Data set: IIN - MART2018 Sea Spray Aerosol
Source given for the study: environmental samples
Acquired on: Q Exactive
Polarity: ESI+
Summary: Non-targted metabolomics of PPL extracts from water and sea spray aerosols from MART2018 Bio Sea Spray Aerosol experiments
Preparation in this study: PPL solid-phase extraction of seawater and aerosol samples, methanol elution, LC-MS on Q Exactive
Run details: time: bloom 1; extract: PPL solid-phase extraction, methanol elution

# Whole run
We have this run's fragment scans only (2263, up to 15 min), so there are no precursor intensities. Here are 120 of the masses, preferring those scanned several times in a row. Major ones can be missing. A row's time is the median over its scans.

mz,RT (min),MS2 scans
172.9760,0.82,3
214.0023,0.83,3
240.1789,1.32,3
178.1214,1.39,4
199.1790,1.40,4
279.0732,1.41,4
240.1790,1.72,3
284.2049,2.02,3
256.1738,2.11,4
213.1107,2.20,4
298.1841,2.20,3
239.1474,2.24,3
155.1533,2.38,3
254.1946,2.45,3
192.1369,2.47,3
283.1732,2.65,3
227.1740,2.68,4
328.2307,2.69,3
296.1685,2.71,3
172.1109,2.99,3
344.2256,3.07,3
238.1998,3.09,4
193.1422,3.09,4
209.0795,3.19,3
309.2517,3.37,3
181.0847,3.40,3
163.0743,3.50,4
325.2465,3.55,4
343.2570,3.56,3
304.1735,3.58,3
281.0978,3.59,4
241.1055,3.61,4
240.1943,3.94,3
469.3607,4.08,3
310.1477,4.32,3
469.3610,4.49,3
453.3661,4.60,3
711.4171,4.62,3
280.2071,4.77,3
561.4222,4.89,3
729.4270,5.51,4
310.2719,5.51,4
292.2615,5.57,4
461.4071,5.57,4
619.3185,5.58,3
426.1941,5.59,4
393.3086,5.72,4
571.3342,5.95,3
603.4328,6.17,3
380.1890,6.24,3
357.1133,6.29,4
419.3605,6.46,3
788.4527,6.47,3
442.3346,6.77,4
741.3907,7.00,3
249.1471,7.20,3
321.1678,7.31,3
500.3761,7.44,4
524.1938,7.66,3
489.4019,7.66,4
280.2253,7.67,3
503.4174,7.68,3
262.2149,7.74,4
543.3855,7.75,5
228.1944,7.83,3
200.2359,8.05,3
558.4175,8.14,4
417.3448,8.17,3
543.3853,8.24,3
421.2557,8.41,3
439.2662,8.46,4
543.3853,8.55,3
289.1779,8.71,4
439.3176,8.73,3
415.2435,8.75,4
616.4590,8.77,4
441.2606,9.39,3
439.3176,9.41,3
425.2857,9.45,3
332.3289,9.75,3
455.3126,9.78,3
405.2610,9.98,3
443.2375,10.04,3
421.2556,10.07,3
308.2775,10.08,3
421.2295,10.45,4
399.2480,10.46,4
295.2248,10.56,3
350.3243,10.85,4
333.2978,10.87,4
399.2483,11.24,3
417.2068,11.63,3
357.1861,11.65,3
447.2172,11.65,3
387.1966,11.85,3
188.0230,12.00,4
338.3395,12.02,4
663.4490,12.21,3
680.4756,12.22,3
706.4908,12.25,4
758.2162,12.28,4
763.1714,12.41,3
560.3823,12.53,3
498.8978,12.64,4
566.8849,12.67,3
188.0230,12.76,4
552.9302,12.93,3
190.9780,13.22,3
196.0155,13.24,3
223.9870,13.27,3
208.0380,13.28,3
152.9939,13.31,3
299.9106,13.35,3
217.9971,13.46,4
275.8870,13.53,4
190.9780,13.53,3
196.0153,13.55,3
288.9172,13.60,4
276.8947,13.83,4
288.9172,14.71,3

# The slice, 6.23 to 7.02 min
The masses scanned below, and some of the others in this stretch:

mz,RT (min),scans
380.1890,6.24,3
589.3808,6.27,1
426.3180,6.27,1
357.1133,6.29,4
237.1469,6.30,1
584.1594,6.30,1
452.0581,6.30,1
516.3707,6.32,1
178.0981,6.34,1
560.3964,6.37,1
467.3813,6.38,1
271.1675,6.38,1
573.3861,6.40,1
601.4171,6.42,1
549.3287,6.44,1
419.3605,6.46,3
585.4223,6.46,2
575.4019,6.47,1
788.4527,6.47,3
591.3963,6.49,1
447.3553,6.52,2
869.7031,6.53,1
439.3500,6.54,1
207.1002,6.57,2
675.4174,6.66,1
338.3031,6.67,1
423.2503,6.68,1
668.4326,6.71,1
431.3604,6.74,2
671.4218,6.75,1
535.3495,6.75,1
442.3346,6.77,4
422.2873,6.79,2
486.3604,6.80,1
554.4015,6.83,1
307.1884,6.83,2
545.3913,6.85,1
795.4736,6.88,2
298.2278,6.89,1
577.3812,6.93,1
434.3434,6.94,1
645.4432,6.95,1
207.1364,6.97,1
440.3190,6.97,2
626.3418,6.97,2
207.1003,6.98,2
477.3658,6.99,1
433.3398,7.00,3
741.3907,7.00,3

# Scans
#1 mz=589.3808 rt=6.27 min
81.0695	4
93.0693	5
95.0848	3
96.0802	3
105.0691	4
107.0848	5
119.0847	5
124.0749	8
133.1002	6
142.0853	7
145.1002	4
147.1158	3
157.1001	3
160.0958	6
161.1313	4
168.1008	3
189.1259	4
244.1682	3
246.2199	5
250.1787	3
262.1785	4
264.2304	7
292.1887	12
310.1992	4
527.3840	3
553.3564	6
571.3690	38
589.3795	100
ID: Best ion formula, uncertain: C33H53N2O7+.
Fragment ions:
81.0695 C6H9+
93.0693 C7H9+
95.0848 C7H11+
96.0802 C6H10N+
105.0691 C8H9+
107.0848 C8H11+
119.0847 C9H11+
124.0749 C7H10NO+
133.1002 C10H13+
142.0853 C7H12NO2+
145.1002 C11H13+
147.1158 C11H15+
157.1001 C12H13+
160.0958 C7H14NO3+
161.1313 C12H17+
168.1008 C9H14NO2+
189.1259 C13H17O+
244.1682 C16H22NO+
246.2199 C17H28N+
250.1787 C15H24NO2+
262.1785 C16H24NO2+
264.2304 C17H30NO+
292.1887 C17H26NO3+
310.1992 C17H28NO4+
571.3690 C33H51N2O6+
589.3795 C33H53N2O7+ precursor

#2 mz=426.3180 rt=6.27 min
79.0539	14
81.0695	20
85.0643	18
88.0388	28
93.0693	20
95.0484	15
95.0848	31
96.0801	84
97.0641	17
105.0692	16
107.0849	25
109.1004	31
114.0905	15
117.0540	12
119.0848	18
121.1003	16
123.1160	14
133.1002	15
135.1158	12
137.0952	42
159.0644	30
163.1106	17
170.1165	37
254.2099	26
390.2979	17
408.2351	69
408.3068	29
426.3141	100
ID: Mass differences fit H2O to 408.3068, 2 H2O to 390.2979. By mass alone: 170.1165 C9H16NO2+, 163.1106 C11H15O+, 159.0644 C7H11O4+, 137.0952 C9H13O+, 135.1158 C10H15+, 133.1002 C10H13+, 123.1160 C9H15+, 121.1003 C9H13+, 119.0848 C9H11+, 117.0540 C5H9O3+, 114.0905 C6H12NO+, 109.1004 C8H13+, 107.0849 C8H11+, 105.0692 C8H9+, 97.0641 C6H9O+, 96.0801 C6H10N+, 95.0848 C7H11+, 95.0484 C6H7O+, 93.0693 C7H9+, 88.0388 C3H6NO2+, 85.0643 C5H9O+, 81.0695 C6H9+, 79.0539 C6H7+.

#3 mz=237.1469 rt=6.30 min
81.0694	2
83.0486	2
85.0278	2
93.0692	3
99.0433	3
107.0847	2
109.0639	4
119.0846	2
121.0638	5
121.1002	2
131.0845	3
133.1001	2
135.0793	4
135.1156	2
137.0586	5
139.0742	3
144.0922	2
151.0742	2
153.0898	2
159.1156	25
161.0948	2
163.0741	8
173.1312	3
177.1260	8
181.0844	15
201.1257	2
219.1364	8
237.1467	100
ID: C14H21O3+; most likely C14H20O3 as [M+H]+. No structure assigned.
Fragment ions:
81.0694 C6H9+
83.0486 C5H7O+
85.0278 C4H5O2+
93.0692 C7H9+
99.0433 C5H7O2+
107.0847 C8H11+
109.0639 C7H9O+
119.0846 C9H11+
121.0638 C8H9O+
121.1002 C9H13+
131.0845 C10H11+
133.1001 C10H13+
135.0793 C9H11O+
135.1156 C10H15+
137.0586 C8H9O2+
139.0742 C8H11O2+
151.0742 C9H11O2+
153.0898 C9H13O2+
159.1156 C12H15+
161.0948 C11H13O+
163.0741 C10H11O2+
173.1312 C13H17+
177.1260 C12H17O+
181.0844 C10H13O3+
201.1257 C14H17O+
219.1364 C14H19O2+
237.1467 C14H21O3+ precursor

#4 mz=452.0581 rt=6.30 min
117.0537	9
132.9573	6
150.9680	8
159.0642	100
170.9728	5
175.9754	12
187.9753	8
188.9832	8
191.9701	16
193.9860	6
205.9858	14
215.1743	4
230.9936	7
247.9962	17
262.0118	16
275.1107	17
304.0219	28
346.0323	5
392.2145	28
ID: By mass alone: 159.0642 C7H11O4+, 117.0537 C5H9O3+.

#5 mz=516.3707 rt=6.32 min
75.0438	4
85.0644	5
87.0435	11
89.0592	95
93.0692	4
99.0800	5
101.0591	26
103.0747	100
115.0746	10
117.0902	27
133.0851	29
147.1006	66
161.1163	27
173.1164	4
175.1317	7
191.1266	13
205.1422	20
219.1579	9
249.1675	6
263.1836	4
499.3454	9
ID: C24H54NO10+; most likely C24H50O10 as [M+NH4]+. No structure assigned. Likely class: Organooxygen compounds.
Fragment ions:
75.0438 C3H7O2+
85.0644 C5H9O+
87.0435 C4H7O2+
89.0592 C4H9O2+
93.0692 C7H9+
99.0800 C6H11O+
101.0591 C5H9O2+
103.0747 C5H11O2+
115.0746 C6H11O2+
117.0902 C6H13O2+
133.0851 C6H13O3+
147.1006 C7H15O3+
161.1163 C8H17O3+
173.1164 C9H17O3+
175.1317 C9H19O3+
191.1266 C9H19O4+
205.1422 C10H21O4+
219.1579 C11H23O4+
249.1675 C12H25O5+
263.1836 C13H27O5+
499.3454 C24H51O10+

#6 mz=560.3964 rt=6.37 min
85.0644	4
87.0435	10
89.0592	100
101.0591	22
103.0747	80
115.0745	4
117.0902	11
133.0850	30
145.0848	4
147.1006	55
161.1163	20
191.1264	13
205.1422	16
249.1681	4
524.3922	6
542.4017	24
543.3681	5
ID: C26H58NO11+; most likely C26H54O11 as [M+NH4]+. No structure assigned. Likely class: Organooxygen compounds.
Fragment ions:
85.0644 C5H9O+
87.0435 C4H7O2+
89.0592 C4H9O2+
101.0591 C5H9O2+
103.0747 C5H11O2+
115.0745 C6H11O2+
117.0902 C6H13O2+
133.0850 C6H13O3+
145.0848 C7H13O3+
147.1006 C7H15O3+
161.1163 C8H17O3+
191.1264 C9H19O4+
205.1422 C10H21O4+
249.1681 C12H25O5+

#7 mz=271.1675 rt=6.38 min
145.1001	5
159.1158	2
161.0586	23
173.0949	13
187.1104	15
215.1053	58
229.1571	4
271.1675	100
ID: The ion is C18H23O2+.
Fragment ions:
145.1001 C11H13+
159.1158 C12H15+
161.0586 C10H9O2+
173.0949 C12H13O+
187.1104 C13H15O+
215.1053 C14H15O2+
229.1571 C16H21O+
271.1675 C18H23O2+ precursor

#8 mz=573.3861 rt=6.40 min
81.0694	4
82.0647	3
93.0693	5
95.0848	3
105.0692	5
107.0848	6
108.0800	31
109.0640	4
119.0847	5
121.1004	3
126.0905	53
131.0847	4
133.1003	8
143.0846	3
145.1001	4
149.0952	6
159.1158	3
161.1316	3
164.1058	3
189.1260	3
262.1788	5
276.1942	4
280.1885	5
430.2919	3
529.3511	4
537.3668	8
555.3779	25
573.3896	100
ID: By mass alone: 164.1058 C10H14NO+, 161.1316 C12H17+, 159.1158 C12H15+, 149.0952 C10H13O+, 145.1001 C11H13+, 143.0846 C11H11+, 133.1003 C10H13+, 131.0847 C10H11+, 126.0905 C7H12NO+, 121.1004 C9H13+, 119.0847 C9H11+, 109.0640 C7H9O+, 108.0800 C7H10N+, 107.0848 C8H11+, 105.0692 C8H9+, 95.0848 C7H11+, 93.0693 C7H9+, 82.0647 C5H8N+, 81.0694 C6H9+.

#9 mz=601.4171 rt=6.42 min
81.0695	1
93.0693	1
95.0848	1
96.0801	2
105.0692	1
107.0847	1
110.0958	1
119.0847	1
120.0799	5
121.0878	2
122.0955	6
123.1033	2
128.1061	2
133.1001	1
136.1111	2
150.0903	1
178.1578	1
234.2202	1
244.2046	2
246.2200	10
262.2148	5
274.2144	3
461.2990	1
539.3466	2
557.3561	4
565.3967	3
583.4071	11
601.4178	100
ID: The ion is C35H57N2O6+.
Fragment ions:
81.0695 C6H9+
93.0693 C7H9+
95.0848 C7H11+
96.0801 C6H10N+
105.0692 C8H9+
107.0847 C8H11+
110.0958 C7H12N+
119.0847 C9H11+
120.0799 C8H10N+
121.0878 C8H11N+•
122.0955 C8H12N+
128.1061 C7H14NO+
133.1001 C10H13+
136.1111 C9H14N+
150.0903 C9H12NO+
178.1578 C12H20N+
234.2202 C16H28N+
244.2046 C17H26N+
246.2200 C17H28N+
262.2148 C17H28NO+
274.2144 C18H28NO+
461.2990 C26H41N2O5+
557.3561 C32H49N2O6+
565.3967 C35H53N2O4+
583.4071 C35H55N2O5+
601.4178 C35H57N2O6+ precursor

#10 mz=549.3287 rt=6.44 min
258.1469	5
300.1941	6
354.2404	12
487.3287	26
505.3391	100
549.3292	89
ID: Best ion formula, uncertain: C33H45N2O5+.
Fragment ions:
258.1469 C16H20NO2+
300.1941 C19H26NO2+
354.2404 C23H32NO2+
487.3287 C32H43N2O2+
505.3391 C32H45N2O3+
549.3292 C33H45N2O5+ precursor

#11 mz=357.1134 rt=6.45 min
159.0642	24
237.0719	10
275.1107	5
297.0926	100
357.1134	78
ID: C14H22NaO9+; most likely C14H22O9 as [M+Na]+. No structure assigned.
Candidates for C14H22O9 [M+Na]+, with the chance of each:
0.43 [2-acetyloxy-3-(2,3-diacetyloxypropoxy)propyl] acetate, CC(=O)OCC(COCC(COC(C)=O)OC(C)=O)OC(C)=O
0.13 CC(=O)OCC(COC(C)=O)OCC(COC(C)=O)OC(C)=O
0.09 CC(=O)OCC(COC(C)=O)OC(COC(C)=O)COC(C)=O
0.35 something else
Fragment ions:
159.0642 C7H11O4+
237.0719 C10H14NaO5+
275.1107 C12H19O7+
297.0926 C12H18NaO7+
357.1134 C14H22NaO9+ precursor

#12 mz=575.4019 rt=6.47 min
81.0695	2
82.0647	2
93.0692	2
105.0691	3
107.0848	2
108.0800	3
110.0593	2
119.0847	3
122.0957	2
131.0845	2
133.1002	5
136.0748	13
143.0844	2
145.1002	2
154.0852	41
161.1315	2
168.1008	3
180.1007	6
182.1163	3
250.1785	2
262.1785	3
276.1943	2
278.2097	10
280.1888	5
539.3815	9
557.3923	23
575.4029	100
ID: Best ion formula, uncertain: C33H55N2O6+.
Fragment ions:
81.0695 C6H9+
82.0647 C5H8N+
93.0692 C7H9+
105.0691 C8H9+
107.0848 C8H11+
108.0800 C7H10N+
110.0593 C6H8NO+
119.0847 C9H11+
122.0957 C8H12N+
131.0845 C10H11+
133.1002 C10H13+
136.0748 C8H10NO+
143.0844 C11H11+
145.1002 C11H13+
154.0852 C8H12NO2+
161.1315 C12H17+
168.1008 C9H14NO2+
180.1007 C10H14NO2+
182.1163 C10H16NO2+
250.1785 C15H24NO2+
262.1785 C16H24NO2+
276.1943 C17H26NO2+
278.2097 C17H28NO2+
280.1888 C16H26NO3+
539.3815 C33H51N2O4+
557.3923 C33H53N2O5+
575.4029 C33H55N2O6+ precursor

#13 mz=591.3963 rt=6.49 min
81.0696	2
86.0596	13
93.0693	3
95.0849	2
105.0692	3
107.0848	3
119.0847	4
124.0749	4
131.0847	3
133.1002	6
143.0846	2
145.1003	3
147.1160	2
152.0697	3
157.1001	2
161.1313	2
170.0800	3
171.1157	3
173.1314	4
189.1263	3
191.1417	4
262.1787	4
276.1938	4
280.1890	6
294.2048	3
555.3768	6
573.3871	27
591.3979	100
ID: Best ion formula, uncertain: C33H55N2O7+.
Fragment ions:
81.0696 C6H9+
86.0596 C4H8NO+
93.0693 C7H9+
95.0849 C7H11+
105.0692 C8H9+
107.0848 C8H11+
119.0847 C9H11+
124.0749 C7H10NO+
131.0847 C10H11+
133.1002 C10H13+
143.0846 C11H11+
145.1003 C11H13+
147.1160 C11H15+
152.0697 C8H10NO2+
157.1001 C12H13+
161.1313 C12H17+
170.0800 C8H12NO3+
171.1157 C13H15+
173.1314 C13H17+
189.1263 C13H17O+
191.1417 C13H19O+
262.1787 C16H24NO2+
276.1938 C17H26NO2+
280.1890 C16H26NO3+
294.2048 C17H28NO3+
555.3768 C33H51N2O5+
573.3871 C33H53N2O6+
591.3979 C33H55N2O7+ precursor

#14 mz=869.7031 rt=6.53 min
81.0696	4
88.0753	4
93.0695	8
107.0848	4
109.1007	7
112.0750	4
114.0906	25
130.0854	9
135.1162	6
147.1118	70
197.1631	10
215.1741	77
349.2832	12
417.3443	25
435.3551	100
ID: The ion at 435.3551 would be the monomer if this is a proton-bound dimer. By mass alone: 147.1118 C6H15N2O2+, 135.1162 C10H15+, 130.0854 C6H12NO2+, 114.0906 C6H12NO+, 109.1007 C8H13+, 93.0695 C7H9+.

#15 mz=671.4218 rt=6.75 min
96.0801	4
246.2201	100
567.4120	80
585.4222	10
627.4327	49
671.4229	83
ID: Ranked ion formulas (unconfirmed): C38H59N2O8+ 0.26. Mass differences fit CO2 to 627.4327, C3H2O3 to 585.4222.

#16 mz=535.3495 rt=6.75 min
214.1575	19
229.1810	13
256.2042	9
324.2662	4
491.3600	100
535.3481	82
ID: Best ion formula, uncertain: C33H47N2O4+.
Fragment ions:
214.1575 C15H20N+
229.1810 C16H23N+•
256.2042 C18H26N+
324.2662 C23H34N+
491.3600 C32H47N2O2+
535.3481 C33H47N2O4+ precursor

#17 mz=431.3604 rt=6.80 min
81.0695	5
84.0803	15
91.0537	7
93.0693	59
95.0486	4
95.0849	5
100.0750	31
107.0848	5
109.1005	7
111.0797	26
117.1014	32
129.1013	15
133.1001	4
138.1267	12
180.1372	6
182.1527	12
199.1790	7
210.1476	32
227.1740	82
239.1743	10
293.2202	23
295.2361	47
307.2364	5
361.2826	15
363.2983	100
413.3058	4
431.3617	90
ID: Best ion formula, uncertain: C27H47N2O2+. A better scan would help confirm this.
Fragment ions:
81.0695 C6H9+
84.0803 C5H10N+
91.0537 C7H7+
93.0693 C7H9+
95.0486 C6H7O+
95.0849 C7H11+
100.0750 C5H10NO+
107.0848 C8H11+
109.1005 C8H13+
111.0797 C7H11O+
117.1014 C5H13N2O+
129.1013 C6H13N2O+
133.1001 C10H13+
138.1267 C9H16N+
180.1372 C11H18NO+
182.1527 C11H20NO+
199.1790 C11H23N2O+
210.1476 C12H20NO2+
227.1740 C12H23N2O2+
239.1743 C13H23N2O2+
293.2202 C17H29N2O2+
295.2361 C17H31N2O2+
307.2364 C18H31N2O2+
361.2826 C22H37N2O2+
363.2983 C22H39N2O2+
431.3617 C27H47N2O2+ precursor

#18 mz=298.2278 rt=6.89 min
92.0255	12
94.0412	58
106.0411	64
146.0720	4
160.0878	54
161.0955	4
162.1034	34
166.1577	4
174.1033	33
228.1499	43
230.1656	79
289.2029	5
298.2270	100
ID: Mass differences fit C5H8 to 230.1656. By mass alone: 166.1577 C11H20N+.

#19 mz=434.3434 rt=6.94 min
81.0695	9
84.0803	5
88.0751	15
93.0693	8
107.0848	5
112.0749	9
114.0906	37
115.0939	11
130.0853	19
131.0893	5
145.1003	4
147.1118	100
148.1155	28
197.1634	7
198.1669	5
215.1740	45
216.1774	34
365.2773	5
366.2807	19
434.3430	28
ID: Mass differences fit C5H8 to 366.2807. By mass alone: 147.1118 C6H15N2O2+, 130.0853 C6H12NO2+, 114.0906 C6H12NO+, 112.0749 C6H10NO+, 107.0848 C8H11+, 93.0693 C7H9+, 88.0751 C4H10NO+, 81.0695 C6H9+.

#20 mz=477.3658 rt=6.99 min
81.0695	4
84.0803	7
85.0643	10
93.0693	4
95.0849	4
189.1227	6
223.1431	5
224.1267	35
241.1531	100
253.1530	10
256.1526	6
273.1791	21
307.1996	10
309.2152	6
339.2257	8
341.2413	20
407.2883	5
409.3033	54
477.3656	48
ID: Ranked ion formulas (unconfirmed): C28H49N2O4+ 0.78. If C28H49N2O4+: assigned ions: 409.3033 C23H41N2O4+, 407.2883 C23H39N2O4+, 341.2413 C18H33N2O4+, 339.2257 C18H31N2O4+, 309.2152 C17H29N2O3+, 307.1996 C17H27N2O3+, 273.1791 C13H25N2O4+, 256.1526 C13H22NO4+, 253.1530 C13H21N2O3+, 241.1531 C12H21N2O3+, 224.1267 C12H18NO3+, 223.1431 C12H19N2O2+, 189.1227 C8H17N2O3+, 95.0849 C7H11+, 93.0693 C7H9+, 85.0643 C5H9O+, 84.0803 C5H10N+, 81.0695 C6H9+. Mass differences fit C5H8 to 409.3033.

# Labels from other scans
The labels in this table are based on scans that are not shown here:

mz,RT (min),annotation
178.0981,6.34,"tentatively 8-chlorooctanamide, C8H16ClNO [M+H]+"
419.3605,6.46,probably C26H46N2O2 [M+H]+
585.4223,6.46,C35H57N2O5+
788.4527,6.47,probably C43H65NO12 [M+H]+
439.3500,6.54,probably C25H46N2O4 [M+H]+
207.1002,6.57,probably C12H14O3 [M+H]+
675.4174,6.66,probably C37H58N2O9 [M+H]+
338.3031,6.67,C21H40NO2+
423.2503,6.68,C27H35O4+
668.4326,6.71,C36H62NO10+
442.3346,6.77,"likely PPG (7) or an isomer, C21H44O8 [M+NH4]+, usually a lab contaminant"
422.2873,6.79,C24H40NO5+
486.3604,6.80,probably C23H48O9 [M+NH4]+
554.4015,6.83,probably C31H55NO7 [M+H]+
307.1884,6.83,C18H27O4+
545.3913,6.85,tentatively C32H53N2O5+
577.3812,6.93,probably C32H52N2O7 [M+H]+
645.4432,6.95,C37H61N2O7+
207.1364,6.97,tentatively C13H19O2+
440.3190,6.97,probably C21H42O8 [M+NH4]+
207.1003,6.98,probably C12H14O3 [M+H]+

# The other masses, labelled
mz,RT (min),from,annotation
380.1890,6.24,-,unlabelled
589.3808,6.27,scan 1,tentatively C33H53N2O7+
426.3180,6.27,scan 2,unlabelled
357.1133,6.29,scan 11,probably C14H22O9 [M+Na]+
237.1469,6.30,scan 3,probably C14H20O3 [M+H]+
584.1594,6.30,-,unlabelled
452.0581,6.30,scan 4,unlabelled
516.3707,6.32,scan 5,probably C24H50O10 [M+NH4]+
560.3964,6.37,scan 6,probably C26H54O11 [M+NH4]+
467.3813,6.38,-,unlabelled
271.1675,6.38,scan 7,C18H23O2+
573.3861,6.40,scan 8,unlabelled
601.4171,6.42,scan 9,C35H57N2O6+
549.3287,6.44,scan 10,tentatively C33H45N2O5+
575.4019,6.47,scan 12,tentatively C33H55N2O6+
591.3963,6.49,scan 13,tentatively C33H55N2O7+
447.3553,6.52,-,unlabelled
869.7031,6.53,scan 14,unlabelled
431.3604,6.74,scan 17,tentatively C27H47N2O2+
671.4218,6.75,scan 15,unlabelled
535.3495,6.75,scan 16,tentatively C33H47N2O4+
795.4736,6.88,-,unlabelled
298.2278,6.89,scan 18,unlabelled
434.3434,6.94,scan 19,unlabelled
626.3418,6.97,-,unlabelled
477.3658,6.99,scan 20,unlabelled
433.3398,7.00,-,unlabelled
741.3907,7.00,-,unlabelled